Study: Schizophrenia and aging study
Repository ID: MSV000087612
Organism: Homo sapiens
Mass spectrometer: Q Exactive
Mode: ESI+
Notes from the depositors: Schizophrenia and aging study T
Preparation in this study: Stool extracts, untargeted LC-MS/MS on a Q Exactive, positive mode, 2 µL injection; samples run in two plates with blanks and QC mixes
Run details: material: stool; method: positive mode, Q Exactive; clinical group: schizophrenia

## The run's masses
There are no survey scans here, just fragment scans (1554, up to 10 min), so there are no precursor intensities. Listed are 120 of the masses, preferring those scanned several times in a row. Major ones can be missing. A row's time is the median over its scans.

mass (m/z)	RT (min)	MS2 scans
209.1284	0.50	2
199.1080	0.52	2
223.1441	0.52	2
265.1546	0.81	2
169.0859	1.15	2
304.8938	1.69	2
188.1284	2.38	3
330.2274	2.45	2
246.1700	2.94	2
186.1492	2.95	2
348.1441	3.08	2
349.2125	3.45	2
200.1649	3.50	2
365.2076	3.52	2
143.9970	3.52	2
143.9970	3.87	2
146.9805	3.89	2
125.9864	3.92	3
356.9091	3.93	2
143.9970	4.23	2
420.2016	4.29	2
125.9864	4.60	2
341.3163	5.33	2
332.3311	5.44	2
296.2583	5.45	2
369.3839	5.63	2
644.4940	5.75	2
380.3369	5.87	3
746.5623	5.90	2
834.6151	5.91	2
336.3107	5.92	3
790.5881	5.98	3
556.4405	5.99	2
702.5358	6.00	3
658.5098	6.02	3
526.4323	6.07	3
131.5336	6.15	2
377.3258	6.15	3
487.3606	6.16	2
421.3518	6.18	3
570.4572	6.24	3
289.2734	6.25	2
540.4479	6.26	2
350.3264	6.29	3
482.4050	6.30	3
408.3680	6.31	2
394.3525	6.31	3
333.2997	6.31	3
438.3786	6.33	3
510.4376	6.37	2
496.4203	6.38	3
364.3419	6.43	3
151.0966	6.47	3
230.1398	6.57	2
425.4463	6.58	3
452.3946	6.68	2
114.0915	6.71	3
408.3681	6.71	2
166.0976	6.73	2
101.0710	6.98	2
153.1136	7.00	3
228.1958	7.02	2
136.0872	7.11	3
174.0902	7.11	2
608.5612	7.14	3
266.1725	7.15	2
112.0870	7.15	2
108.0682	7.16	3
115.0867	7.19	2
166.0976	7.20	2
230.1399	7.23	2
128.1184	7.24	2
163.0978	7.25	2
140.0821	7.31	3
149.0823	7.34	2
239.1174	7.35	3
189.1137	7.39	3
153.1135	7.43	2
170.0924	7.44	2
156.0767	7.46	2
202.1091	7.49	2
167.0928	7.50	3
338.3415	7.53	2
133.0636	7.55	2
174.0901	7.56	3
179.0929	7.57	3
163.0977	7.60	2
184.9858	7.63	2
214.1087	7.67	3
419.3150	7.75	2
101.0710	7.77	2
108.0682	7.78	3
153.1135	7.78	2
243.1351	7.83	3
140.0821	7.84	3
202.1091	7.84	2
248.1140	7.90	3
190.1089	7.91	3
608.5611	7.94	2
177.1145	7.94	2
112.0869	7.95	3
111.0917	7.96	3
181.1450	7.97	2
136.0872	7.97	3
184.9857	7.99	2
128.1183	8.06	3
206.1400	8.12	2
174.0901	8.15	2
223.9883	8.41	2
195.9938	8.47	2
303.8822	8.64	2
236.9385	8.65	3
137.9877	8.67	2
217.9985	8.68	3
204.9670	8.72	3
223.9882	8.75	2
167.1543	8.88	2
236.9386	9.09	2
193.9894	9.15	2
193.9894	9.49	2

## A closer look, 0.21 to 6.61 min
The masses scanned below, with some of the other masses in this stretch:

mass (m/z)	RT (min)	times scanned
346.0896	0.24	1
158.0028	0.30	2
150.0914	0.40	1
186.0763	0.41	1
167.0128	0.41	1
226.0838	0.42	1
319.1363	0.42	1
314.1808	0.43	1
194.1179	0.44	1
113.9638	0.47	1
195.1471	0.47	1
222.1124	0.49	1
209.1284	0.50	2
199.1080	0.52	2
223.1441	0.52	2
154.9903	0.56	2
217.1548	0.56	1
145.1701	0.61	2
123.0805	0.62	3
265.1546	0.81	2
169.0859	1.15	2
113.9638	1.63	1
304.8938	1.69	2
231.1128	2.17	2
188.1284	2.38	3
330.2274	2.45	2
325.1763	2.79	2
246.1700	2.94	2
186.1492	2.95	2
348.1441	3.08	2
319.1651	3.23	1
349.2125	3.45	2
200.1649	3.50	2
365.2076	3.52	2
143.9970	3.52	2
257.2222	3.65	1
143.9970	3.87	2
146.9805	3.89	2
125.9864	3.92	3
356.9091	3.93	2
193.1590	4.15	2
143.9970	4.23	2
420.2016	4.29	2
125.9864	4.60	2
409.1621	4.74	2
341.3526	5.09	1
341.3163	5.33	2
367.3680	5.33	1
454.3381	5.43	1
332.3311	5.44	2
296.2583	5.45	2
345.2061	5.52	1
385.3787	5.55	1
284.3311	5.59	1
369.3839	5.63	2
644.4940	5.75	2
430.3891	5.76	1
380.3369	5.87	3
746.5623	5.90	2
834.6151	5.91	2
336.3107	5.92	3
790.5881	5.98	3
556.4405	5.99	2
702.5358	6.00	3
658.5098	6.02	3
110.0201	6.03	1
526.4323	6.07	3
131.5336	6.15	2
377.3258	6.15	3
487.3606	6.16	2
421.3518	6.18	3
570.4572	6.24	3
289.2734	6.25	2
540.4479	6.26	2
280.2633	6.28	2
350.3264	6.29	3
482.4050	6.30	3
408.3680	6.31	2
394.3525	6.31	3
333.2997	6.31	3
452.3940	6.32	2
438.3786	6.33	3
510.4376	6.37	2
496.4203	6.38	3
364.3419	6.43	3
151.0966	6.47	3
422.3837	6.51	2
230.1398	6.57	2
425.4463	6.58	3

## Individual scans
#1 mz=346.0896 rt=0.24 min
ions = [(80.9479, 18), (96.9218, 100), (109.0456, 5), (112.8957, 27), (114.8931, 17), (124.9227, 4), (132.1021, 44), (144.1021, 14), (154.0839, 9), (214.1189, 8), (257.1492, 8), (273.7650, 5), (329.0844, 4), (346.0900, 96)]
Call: By mass alone: 144.1021 C7H14NO2+, 132.1021 C6H14NO2+. No confident formula. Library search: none.

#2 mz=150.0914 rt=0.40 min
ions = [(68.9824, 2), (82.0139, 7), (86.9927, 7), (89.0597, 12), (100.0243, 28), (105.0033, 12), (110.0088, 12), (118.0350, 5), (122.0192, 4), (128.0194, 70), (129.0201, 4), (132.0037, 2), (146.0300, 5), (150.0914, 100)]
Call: Ion formula probably C9H12NO+. This scan alone may not settle the call. Much of the strong signal is not assigned to this ion.

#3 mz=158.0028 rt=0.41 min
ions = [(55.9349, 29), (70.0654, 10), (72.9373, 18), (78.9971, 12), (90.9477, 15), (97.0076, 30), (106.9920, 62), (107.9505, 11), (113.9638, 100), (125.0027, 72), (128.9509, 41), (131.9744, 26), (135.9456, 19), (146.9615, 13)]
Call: Likely iron adduct ion: FeC5H10O2+. This scan alone may not settle the call. Estimated probability 0.95.

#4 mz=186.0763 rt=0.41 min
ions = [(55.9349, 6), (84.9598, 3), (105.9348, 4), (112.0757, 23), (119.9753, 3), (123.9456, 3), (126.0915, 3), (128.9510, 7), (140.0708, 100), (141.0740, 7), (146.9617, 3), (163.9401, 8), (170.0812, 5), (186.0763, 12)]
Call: Composition C8H12NO4+; not identified further. This scan alone may not settle the call. Estimated probability 0.98.
Candidates for C8H11NO4 [M+H]+, with the chance of each:
- 1-(2-oxopropanoyl)pyrrolidine-2-carboxylic acid, CC(=O)C(=O)N1CCCC1C(=O)O (21%)
- other (79%)
Assigned peaks:
- 186.0763 = C8H12NO4+ precursor
- 140.0708 = C7H10NO2+ loss of CH2O2
- 112.0757 = C6H10NO+ loss of C2H2O3

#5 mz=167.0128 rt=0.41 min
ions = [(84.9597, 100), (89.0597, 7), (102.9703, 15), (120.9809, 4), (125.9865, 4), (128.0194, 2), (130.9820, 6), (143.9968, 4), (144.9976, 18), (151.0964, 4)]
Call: Reads as inorganic or metal-containing ion. Estimated probability 0.80.

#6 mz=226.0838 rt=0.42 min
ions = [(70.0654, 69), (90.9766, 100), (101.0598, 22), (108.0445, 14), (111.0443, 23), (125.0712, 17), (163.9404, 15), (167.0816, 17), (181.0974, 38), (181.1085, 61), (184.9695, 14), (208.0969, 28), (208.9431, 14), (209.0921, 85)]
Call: Ion formula probably C12H13NNaO2+. This ion alone may not settle the call. Much of the strong signal is not assigned to this ion.

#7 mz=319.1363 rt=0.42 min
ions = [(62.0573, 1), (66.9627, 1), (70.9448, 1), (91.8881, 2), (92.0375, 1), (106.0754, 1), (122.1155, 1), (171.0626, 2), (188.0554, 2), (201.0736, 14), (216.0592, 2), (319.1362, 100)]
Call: Ion formula probably C12H24NaO8+. Estimated probability 0.86.
Assigned peaks:
- 319.1362 = C12H24NaO8+ precursor
- 201.0736 = C7H14NaO5+
- 171.0626 = C6H12NaO4+

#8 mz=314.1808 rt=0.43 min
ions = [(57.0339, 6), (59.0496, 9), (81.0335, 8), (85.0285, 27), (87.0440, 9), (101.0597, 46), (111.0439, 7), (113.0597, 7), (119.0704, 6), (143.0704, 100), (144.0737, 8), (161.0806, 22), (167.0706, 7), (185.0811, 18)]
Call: Ion C12H28NO8+, likely [M+NH4]+ of C12H24O8; structure open. Estimated probability 0.80.
Assigned peaks:
- 185.0811 = C9H13O4+
- 167.0706 = C9H11O3+
- 161.0806 = C7H13O4+
- 143.0704 = C7H11O3+
- 119.0704 = C5H11O3+
- 113.0597 = C6H9O2+
- 111.0439 = C6H7O2+
- 101.0597 = C5H9O2+
- 87.0440 = C4H7O2+
- 85.0285 = C4H5O2+
- 81.0335 = C5H5O+
- 59.0496 = C3H7O+
- 57.0339 = C3H5O+

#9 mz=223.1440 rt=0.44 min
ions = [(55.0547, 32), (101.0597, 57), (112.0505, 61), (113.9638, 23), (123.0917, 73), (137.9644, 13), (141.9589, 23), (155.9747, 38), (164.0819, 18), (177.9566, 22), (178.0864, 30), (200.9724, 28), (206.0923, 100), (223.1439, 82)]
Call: Ion formula probably C12H19N2O2+.

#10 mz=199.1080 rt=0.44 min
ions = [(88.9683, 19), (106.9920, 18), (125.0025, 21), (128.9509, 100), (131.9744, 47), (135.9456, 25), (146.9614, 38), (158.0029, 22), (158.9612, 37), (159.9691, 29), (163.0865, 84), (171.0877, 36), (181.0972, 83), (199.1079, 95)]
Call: Ion formula probably C9H15N2O3+. Much of the strong signal is not assigned to this ion.

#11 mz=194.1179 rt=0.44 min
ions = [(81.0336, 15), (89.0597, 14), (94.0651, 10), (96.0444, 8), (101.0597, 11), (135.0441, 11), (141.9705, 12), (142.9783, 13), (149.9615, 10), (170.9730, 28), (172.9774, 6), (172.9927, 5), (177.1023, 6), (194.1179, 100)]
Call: Composition C11H16NO2+; not identified further. This scan alone may not settle the call.

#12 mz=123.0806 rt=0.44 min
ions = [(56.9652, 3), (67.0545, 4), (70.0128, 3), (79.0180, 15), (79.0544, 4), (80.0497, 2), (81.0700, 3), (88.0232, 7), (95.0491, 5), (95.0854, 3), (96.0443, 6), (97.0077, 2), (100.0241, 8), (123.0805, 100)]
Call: Ion C8H11O+, likely [M+H]+ of C8H10O; structure open.

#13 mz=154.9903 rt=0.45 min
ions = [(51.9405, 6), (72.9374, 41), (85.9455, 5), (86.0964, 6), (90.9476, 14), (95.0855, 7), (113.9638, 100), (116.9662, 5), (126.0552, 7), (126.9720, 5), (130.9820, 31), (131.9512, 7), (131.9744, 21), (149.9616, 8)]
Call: Reads as inorganic or metal-containing ion. Estimated probability 0.80.

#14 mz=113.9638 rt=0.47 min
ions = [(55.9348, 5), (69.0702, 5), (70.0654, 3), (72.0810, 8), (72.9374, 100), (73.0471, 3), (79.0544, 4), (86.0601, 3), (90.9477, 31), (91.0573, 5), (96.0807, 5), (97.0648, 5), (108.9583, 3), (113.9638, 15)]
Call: Likely iron adduct ion: FeC2H4NO+. Estimated probability 0.97.

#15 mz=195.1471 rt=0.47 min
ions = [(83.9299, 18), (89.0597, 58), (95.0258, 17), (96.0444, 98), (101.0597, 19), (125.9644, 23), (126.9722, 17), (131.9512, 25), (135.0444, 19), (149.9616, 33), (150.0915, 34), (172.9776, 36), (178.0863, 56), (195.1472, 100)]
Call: Ion formula probably C9H20N2NaO+. This ion alone may not settle the call.

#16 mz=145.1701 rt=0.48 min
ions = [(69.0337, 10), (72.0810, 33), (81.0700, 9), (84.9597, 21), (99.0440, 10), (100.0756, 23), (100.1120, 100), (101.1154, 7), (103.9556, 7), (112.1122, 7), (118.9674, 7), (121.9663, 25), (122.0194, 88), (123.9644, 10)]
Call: Ion C8H21N2+, likely [M+H]+ of C8H20N2; structure open. Much of the strong signal is not assigned to this ion.

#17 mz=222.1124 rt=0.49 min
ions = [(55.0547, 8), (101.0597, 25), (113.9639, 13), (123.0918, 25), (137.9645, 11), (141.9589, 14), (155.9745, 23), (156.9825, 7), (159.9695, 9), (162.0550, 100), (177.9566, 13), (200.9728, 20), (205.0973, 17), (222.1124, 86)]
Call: Ion formula probably C12H16NO3+.

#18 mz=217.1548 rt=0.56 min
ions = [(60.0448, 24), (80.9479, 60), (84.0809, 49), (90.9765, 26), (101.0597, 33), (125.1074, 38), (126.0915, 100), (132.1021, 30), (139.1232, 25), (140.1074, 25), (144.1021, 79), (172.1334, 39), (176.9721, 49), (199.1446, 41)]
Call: Ion C10H21N2O3+, likely [M+H]+ of C10H20N2O3; structure open. Estimated probability 0.79.
Assigned peaks:
- 199.1446 = C10H19N2O2+ loss of H2O
- 172.1334 = C9H18NO2+ loss of CH3NO
- 144.1021 = C7H14NO2+ loss of C3H7NO
- 140.1074 = C8H14NO+ loss of C2H7NO2
- 139.1232 = C8H15N2+ loss of C2H6O3
- 132.1021 = C6H14NO2+ loss of C4H7NO
- 126.0915 = C7H12NO+ loss of C3H9NO2
- 125.1074 = C7H13N2+ loss of C3H8O3
- 101.0597 = C5H9O2+
- 84.0809 = C5H10N+
- 60.0448 = C2H6NO+

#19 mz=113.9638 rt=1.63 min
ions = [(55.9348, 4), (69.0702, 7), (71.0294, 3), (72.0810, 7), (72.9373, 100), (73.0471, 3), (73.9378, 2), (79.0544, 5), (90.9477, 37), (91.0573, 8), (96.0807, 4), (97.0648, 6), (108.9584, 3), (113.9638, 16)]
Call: Likely iron adduct ion: FeC2H4NO+. Estimated probability 0.97.

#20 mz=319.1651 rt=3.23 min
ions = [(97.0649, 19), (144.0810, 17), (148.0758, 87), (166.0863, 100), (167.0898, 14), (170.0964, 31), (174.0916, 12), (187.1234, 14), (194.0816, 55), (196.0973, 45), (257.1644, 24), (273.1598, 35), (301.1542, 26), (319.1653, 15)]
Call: Tentatively CCc1c(Cc2[nH]c(C(=O)O)c(C)c2CC)[nH]c(C(=O)O)c1C or a related isomer (C17H22N2O4, [M+H]+). Estimated probability 0.51.
Candidates for C17H22N2O4 [M+H]+, with the chance of each:
- CCc1c(Cc2[nH]c(C(=O)O)c(C)c2CC)[nH]c(C(=O)O)c1C (39%)
- CCc1c(Cc2[nH]c(C(=O)O)c(CC)c2C)[nH]c(C(=O)O)c1C (6%)
- other (55%)
Assigned peaks:
- 319.1653 = C17H23N2O4+ precursor
- 301.1542 = C17H21N2O3+ loss of H2O
- 273.1598 = C16H21N2O2+ loss of CH2O2
- 257.1644 = C16H21N2O+ loss of CH2O3
- 196.0973 = C10H14NO3+
- 194.0816 = C10H12NO3+
- 187.1234 = C12H15N2+
- 174.0916 = C11H12NO+
- 170.0964 = C12H12N+
- 166.0863 = C9H12NO2+
- 148.0758 = C9H10NO+
- 144.0810 = C10H10N+
- 97.0649 = C6H9O+

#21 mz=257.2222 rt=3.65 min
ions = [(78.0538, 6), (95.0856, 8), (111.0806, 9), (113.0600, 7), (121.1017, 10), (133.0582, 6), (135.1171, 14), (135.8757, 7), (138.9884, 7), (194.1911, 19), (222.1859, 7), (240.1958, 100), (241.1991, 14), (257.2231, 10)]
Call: Ion C14H29N2O2+, likely [M+H]+ of C14H28N2O2; structure open. Estimated probability 0.73. Likely class: Fatty Acyls.
Candidates, with the chance of each:
- tetradecanediamide, NC(=O)CCCCCCCCCCCCC(N)=O as [M+H]+ (44%)
- 13-cyanotridecanoic acid, N#CCCCCCCCCCCCCC(=O)O as [M+NH4]+ (7%)
- other (49%)
Assigned peaks:
- 257.2231 = C14H29N2O2+ precursor
- 240.1958 = C14H26NO2+ loss of NH3
- 222.1859 = C14H24NO+ loss of H2O + NH3
- 194.1911 = C13H24N+ loss of CH5NO2
- 135.1171 = C10H15+
- 121.1017 = C9H13+
- 113.0600 = C6H9O2+
- 111.0806 = C7H11O+
- 95.0856 = C7H11+

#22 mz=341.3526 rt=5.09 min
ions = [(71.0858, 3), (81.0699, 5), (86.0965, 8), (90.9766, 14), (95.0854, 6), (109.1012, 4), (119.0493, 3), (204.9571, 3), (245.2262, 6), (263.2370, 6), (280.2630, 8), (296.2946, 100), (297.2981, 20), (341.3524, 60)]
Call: Tentatively N-[3-(dimethylamino)propyl]hexadecanamide, CCCCCCCCCCCCCCCC(=O)NCCCN(C)C or a related isomer (C21H44N2O, [M+H]+). Estimated probability 0.66. Likely class: Fatty Acyls.
Assigned peaks:
- 341.3524 = C21H45N2O+ precursor
- 296.2946 = C19H38NO+ loss of C2H7N
- 109.1012 = C8H13+
- 95.0854 = C7H11+
- 86.0965 = C5H12N+
- 81.0699 = C6H9+

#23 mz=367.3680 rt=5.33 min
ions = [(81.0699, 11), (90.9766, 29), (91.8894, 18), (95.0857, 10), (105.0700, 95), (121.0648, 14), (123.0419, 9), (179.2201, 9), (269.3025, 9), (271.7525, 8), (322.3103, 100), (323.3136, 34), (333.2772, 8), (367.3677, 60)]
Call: Ion C23H47N2O+, likely [M+H]+ of C23H46N2O; structure open. Estimated probability 0.75.
Assigned peaks:
- 367.3677 = C23H47N2O+ precursor
- 322.3103 = C21H40NO+ loss of C2H7N
- 121.0648 = C8H9O+
- 105.0700 = C8H9+
- 95.0857 = C7H11+
- 81.0699 = C6H9+

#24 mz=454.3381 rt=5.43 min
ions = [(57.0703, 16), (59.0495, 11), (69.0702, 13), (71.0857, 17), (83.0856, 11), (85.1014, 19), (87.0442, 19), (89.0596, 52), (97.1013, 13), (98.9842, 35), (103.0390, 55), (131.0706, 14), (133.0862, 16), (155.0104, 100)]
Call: Ion C22H48NO8+, likely [M+NH4]+ of C22H44O8; structure open. This scan alone may not settle the call. Estimated probability 0.89.
Assigned peaks:
- 133.0862 = C6H13O3+
- 131.0706 = C6H11O3+
- 103.0390 = C4H7O3+
- 97.1013 = C7H13+
- 89.0596 = C4H9O2+
- 87.0442 = C4H7O2+
- 85.1014 = C6H13+
- 83.0856 = C6H11+
- 71.0857 = C5H11+
- 69.0702 = C5H9+
- 59.0495 = C3H7O+
- 57.0703 = C4H9+

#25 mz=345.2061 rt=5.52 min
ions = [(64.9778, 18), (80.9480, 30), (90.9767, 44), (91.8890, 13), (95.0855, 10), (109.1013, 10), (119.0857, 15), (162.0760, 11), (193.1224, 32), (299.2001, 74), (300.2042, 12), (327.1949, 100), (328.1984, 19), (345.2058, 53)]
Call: [M+H]+ of C21H28O4; probably 11-Nor-9-carboxy-.DELTA.9-THC, CCCCCc1cc(O)c2c(c1)OC(C)(C)C1CCC(C(=O)O)=CC21 or a near isomer. Estimated probability 0.79.
Candidates for C21H28O4 [M+H]+, with the chance of each:
- 11-Nor-9-carboxy-.DELTA.9-THC, CCCCCc1cc(O)c2c(c1)OC(C)(C)C1CCC(C(=O)O)=CC21 (44%)
- C=C(C)C1CCC(C(=O)O)=CC1c1c(O)cc(CCCCC)cc1O (5%)
- other (51%)
Assigned peaks:
- 345.2058 = C21H29O4+ precursor
- 327.1949 = C21H27O3+ loss of H2O
- 299.2001 = C20H27O2+ loss of CH2O2
- 193.1224 = C12H17O2+
- 119.0857 = C9H11+
- 109.1013 = C8H13+
- 95.0855 = C7H11+

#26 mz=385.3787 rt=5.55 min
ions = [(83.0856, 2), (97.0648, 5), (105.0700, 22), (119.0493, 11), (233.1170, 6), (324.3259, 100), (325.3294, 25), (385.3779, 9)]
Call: Tentatively N,N-dimethyl-3-(octadecanoylamino)propan-1-amine oxide, CCCCCCCCCCCCCCCCCC(=O)NCCC[N+](C)(C)[O-] or a related isomer (C23H48N2O2, [M+H]+). Estimated probability 0.57. Likely class: Fatty Acyls.
Assigned peaks:
- 385.3779 = C23H49N2O2+ precursor
- 324.3259 = C21H42NO+ loss of C2H7NO
- 105.0700 = C8H9+
- 97.0648 = C6H9O+

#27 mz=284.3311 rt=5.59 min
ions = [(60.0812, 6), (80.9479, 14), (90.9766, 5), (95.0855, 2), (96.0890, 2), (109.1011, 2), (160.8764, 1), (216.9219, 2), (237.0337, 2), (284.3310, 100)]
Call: Ion formula probably C19H42N+.

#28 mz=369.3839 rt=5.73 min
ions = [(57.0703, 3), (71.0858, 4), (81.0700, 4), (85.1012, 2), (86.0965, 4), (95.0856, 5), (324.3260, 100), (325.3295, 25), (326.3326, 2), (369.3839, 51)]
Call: [M+H]+ of C23H48N2O; probably Stearamidopropyl dimethylamine, CCCCCCCCCCCCCCCCCC(=O)NCCCN(C)C or a near isomer. Estimated probability 0.76. Likely class: Fatty Acyls.
Assigned peaks:
- 369.3839 = C23H49N2O+ precursor
- 324.3260 = C21H42NO+ loss of C2H7N
- 95.0856 = C7H11+
- 86.0965 = C5H12N+
- 81.0700 = C6H9+

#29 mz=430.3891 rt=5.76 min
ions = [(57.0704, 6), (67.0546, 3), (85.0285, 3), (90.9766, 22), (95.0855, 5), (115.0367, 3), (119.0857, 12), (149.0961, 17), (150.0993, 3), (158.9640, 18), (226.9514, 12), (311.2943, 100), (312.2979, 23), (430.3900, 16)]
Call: By mass alone: 149.0961 C10H13O+, 119.0857 C9H11+, 95.0855 C7H11+, 57.0704 C4H9+. Formula candidates: C25H52NO4+ 0.37. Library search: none.

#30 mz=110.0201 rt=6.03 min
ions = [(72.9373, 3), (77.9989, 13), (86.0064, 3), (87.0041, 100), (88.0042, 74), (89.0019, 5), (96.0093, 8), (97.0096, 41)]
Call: Reads as inorganic or metal-containing ion. Estimated probability 0.91.

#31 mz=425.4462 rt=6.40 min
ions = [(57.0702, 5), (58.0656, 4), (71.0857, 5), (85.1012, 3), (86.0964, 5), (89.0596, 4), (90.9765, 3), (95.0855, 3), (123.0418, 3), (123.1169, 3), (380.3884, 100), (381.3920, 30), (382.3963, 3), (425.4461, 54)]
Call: [M+H]+ of C27H56N2O; probably N-[3-(dimethylamino)propyl]docosanamide, CCCCCCCCCCCCCCCCCCCCCC(=O)NCCCN(C)C or a near isomer. Estimated probability 0.71.
Assigned peaks:
- 425.4461 = C27H57N2O+ precursor
- 380.3884 = C25H50NO+ loss of C2H7N
- 86.0964 = C5H12N+
- 71.0857 = C5H11+
- 57.0702 = C4H9+

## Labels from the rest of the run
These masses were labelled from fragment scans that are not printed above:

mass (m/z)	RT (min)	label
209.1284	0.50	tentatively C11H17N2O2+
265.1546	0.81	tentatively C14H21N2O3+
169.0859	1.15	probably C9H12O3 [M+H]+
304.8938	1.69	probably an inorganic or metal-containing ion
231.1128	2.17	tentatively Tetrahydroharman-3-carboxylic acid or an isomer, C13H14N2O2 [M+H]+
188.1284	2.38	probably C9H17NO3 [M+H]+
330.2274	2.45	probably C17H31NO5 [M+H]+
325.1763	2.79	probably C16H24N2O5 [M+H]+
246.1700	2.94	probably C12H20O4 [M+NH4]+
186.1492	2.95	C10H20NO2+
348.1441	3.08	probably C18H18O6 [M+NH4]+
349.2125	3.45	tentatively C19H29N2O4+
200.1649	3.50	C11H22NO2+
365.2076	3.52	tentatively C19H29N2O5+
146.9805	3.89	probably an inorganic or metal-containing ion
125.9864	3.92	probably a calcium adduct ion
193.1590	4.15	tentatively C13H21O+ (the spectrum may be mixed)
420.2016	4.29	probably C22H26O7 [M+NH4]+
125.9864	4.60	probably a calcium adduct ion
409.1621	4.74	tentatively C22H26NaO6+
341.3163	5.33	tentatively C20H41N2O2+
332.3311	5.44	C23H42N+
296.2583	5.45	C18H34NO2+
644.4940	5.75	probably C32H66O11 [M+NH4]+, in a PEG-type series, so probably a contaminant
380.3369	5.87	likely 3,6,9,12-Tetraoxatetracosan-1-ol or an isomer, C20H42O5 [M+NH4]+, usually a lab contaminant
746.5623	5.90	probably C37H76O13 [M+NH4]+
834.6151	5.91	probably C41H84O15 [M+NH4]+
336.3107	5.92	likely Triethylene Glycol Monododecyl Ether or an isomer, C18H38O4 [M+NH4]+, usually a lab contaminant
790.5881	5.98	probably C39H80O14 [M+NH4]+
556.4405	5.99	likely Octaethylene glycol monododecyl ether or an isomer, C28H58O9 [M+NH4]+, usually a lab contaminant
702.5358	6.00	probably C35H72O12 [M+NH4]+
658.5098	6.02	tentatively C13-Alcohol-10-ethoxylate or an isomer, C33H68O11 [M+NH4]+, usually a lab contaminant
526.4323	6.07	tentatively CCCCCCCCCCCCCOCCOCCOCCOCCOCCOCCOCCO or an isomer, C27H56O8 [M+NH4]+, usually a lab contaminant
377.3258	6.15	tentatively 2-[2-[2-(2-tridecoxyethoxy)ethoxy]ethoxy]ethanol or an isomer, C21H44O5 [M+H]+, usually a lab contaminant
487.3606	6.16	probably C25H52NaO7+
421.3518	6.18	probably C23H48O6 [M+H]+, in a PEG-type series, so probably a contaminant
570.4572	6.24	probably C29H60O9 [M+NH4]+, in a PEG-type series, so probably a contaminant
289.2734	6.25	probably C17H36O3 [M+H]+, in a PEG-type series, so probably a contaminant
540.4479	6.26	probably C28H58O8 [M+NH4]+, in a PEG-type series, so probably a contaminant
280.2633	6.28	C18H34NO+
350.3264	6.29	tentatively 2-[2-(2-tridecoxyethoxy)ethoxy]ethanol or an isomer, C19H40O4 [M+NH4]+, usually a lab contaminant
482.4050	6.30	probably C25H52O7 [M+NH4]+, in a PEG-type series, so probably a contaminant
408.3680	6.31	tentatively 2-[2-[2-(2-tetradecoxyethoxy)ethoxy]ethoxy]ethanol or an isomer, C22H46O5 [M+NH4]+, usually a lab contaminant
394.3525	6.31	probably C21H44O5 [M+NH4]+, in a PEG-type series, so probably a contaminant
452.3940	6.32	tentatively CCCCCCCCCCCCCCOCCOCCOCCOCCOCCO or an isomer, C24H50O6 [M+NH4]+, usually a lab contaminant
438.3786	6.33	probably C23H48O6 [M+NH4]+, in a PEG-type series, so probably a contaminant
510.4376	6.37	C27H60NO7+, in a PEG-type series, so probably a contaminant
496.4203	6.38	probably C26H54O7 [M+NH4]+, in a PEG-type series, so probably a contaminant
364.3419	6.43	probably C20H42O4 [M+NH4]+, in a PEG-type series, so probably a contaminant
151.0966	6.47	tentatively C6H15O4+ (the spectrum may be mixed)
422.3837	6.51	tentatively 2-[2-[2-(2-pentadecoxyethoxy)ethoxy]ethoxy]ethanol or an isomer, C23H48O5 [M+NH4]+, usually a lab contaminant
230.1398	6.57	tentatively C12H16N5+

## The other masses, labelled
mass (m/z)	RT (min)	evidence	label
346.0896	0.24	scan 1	not assigned
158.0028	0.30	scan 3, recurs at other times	probably an iron adduct ion (perhaps background, or a peak's tail)
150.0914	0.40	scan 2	tentatively C9H12NO+ (the spectrum may be mixed)
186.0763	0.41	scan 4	probably C8H12NO4+
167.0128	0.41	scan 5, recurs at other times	probably an inorganic or metal-containing ion (perhaps background, or a peak's tail)
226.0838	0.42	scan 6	tentatively C12H13NNaO2+ (the spectrum may be mixed)
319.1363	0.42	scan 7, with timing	probably [M+Na]+ of the molecule that gives 314.1808 (C12H24O8)
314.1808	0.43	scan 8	probably C12H24O8 [M+NH4]+
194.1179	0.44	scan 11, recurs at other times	probably C11H16NO2+ (perhaps background, or a peak's tail)
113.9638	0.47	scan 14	probably an iron adduct ion
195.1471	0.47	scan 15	tentatively C9H20N2NaO+
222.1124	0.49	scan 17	tentatively C12H16NO3+
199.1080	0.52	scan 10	tentatively C9H15N2O3+ (the spectrum may be mixed)
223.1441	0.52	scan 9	tentatively C12H19N2O2+
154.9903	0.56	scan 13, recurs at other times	probably an inorganic or metal-containing ion (perhaps background, or a peak's tail)
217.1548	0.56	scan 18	probably C10H20N2O3 [M+H]+
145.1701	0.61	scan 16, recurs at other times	probably C8H20N2 [M+H]+ (the spectrum may be mixed) (perhaps background, or a peak's tail)
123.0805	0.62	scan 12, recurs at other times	probably C8H10O [M+H]+ (perhaps background, or a peak's tail)
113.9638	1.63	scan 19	probably an iron adduct ion
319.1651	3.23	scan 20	tentatively CCc1c(Cc2[nH]c(C(=O)O)c(C)c2CC)[nH]c(C(=O)O)c1C or an isomer, C17H22N2O4 [M+H]+
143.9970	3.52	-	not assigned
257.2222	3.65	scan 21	probably C14H28N2O2 [M+H]+
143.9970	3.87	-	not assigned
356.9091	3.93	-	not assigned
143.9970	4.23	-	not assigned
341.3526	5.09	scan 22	tentatively N-[3-(dimethylamino)propyl]hexadecanamide or an isomer, C21H44N2O [M+H]+, usually a lab contaminant
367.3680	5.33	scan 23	probably C23H46N2O [M+H]+
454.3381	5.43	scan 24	probably C22H44O8 [M+NH4]+
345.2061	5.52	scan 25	likely 11-Nor-9-carboxy-.DELTA.9-THC or an isomer, C21H28O4 [M+H]+
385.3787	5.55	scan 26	tentatively N,N-dimethyl-3-(octadecanoylamino)propan-1-amine oxide or an isomer, C23H48N2O2 [M+H]+, usually a lab contaminant
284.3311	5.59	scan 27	tentatively C19H42N+
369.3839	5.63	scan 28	likely Stearamidopropyl dimethylamine or an isomer, C23H48N2O [M+H]+, usually a lab contaminant
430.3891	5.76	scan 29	not assigned
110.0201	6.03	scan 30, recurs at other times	probably an inorganic or metal-containing ion (perhaps background, or a peak's tail)
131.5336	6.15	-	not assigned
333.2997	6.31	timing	probably [M+H]+ of the molecule that gives 350.3264 (tentatively 2-[2-(2-tridecoxyethoxy)ethoxy]ethanol or an isomer), usually a lab contaminant
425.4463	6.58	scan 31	likely N-[3-(dimethylamino)propyl]docosanamide or an isomer, C27H56N2O [M+H]+, usually a lab contaminant

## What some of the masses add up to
- At 0.43 min, 2 masses probably come from one molecule, C12H24O8: 314.1808 [M+NH4]+ and 319.1363 [M+Na]+.
- At 6.29 min, 2 masses probably come from one molecule, tentatively 2-[2-(2-tridecoxyethoxy)ethoxy]ethanol or an isomer (C19H40O4), usually a lab contaminant: 350.3264 [M+NH4]+ and 333.2997 [M+H]+.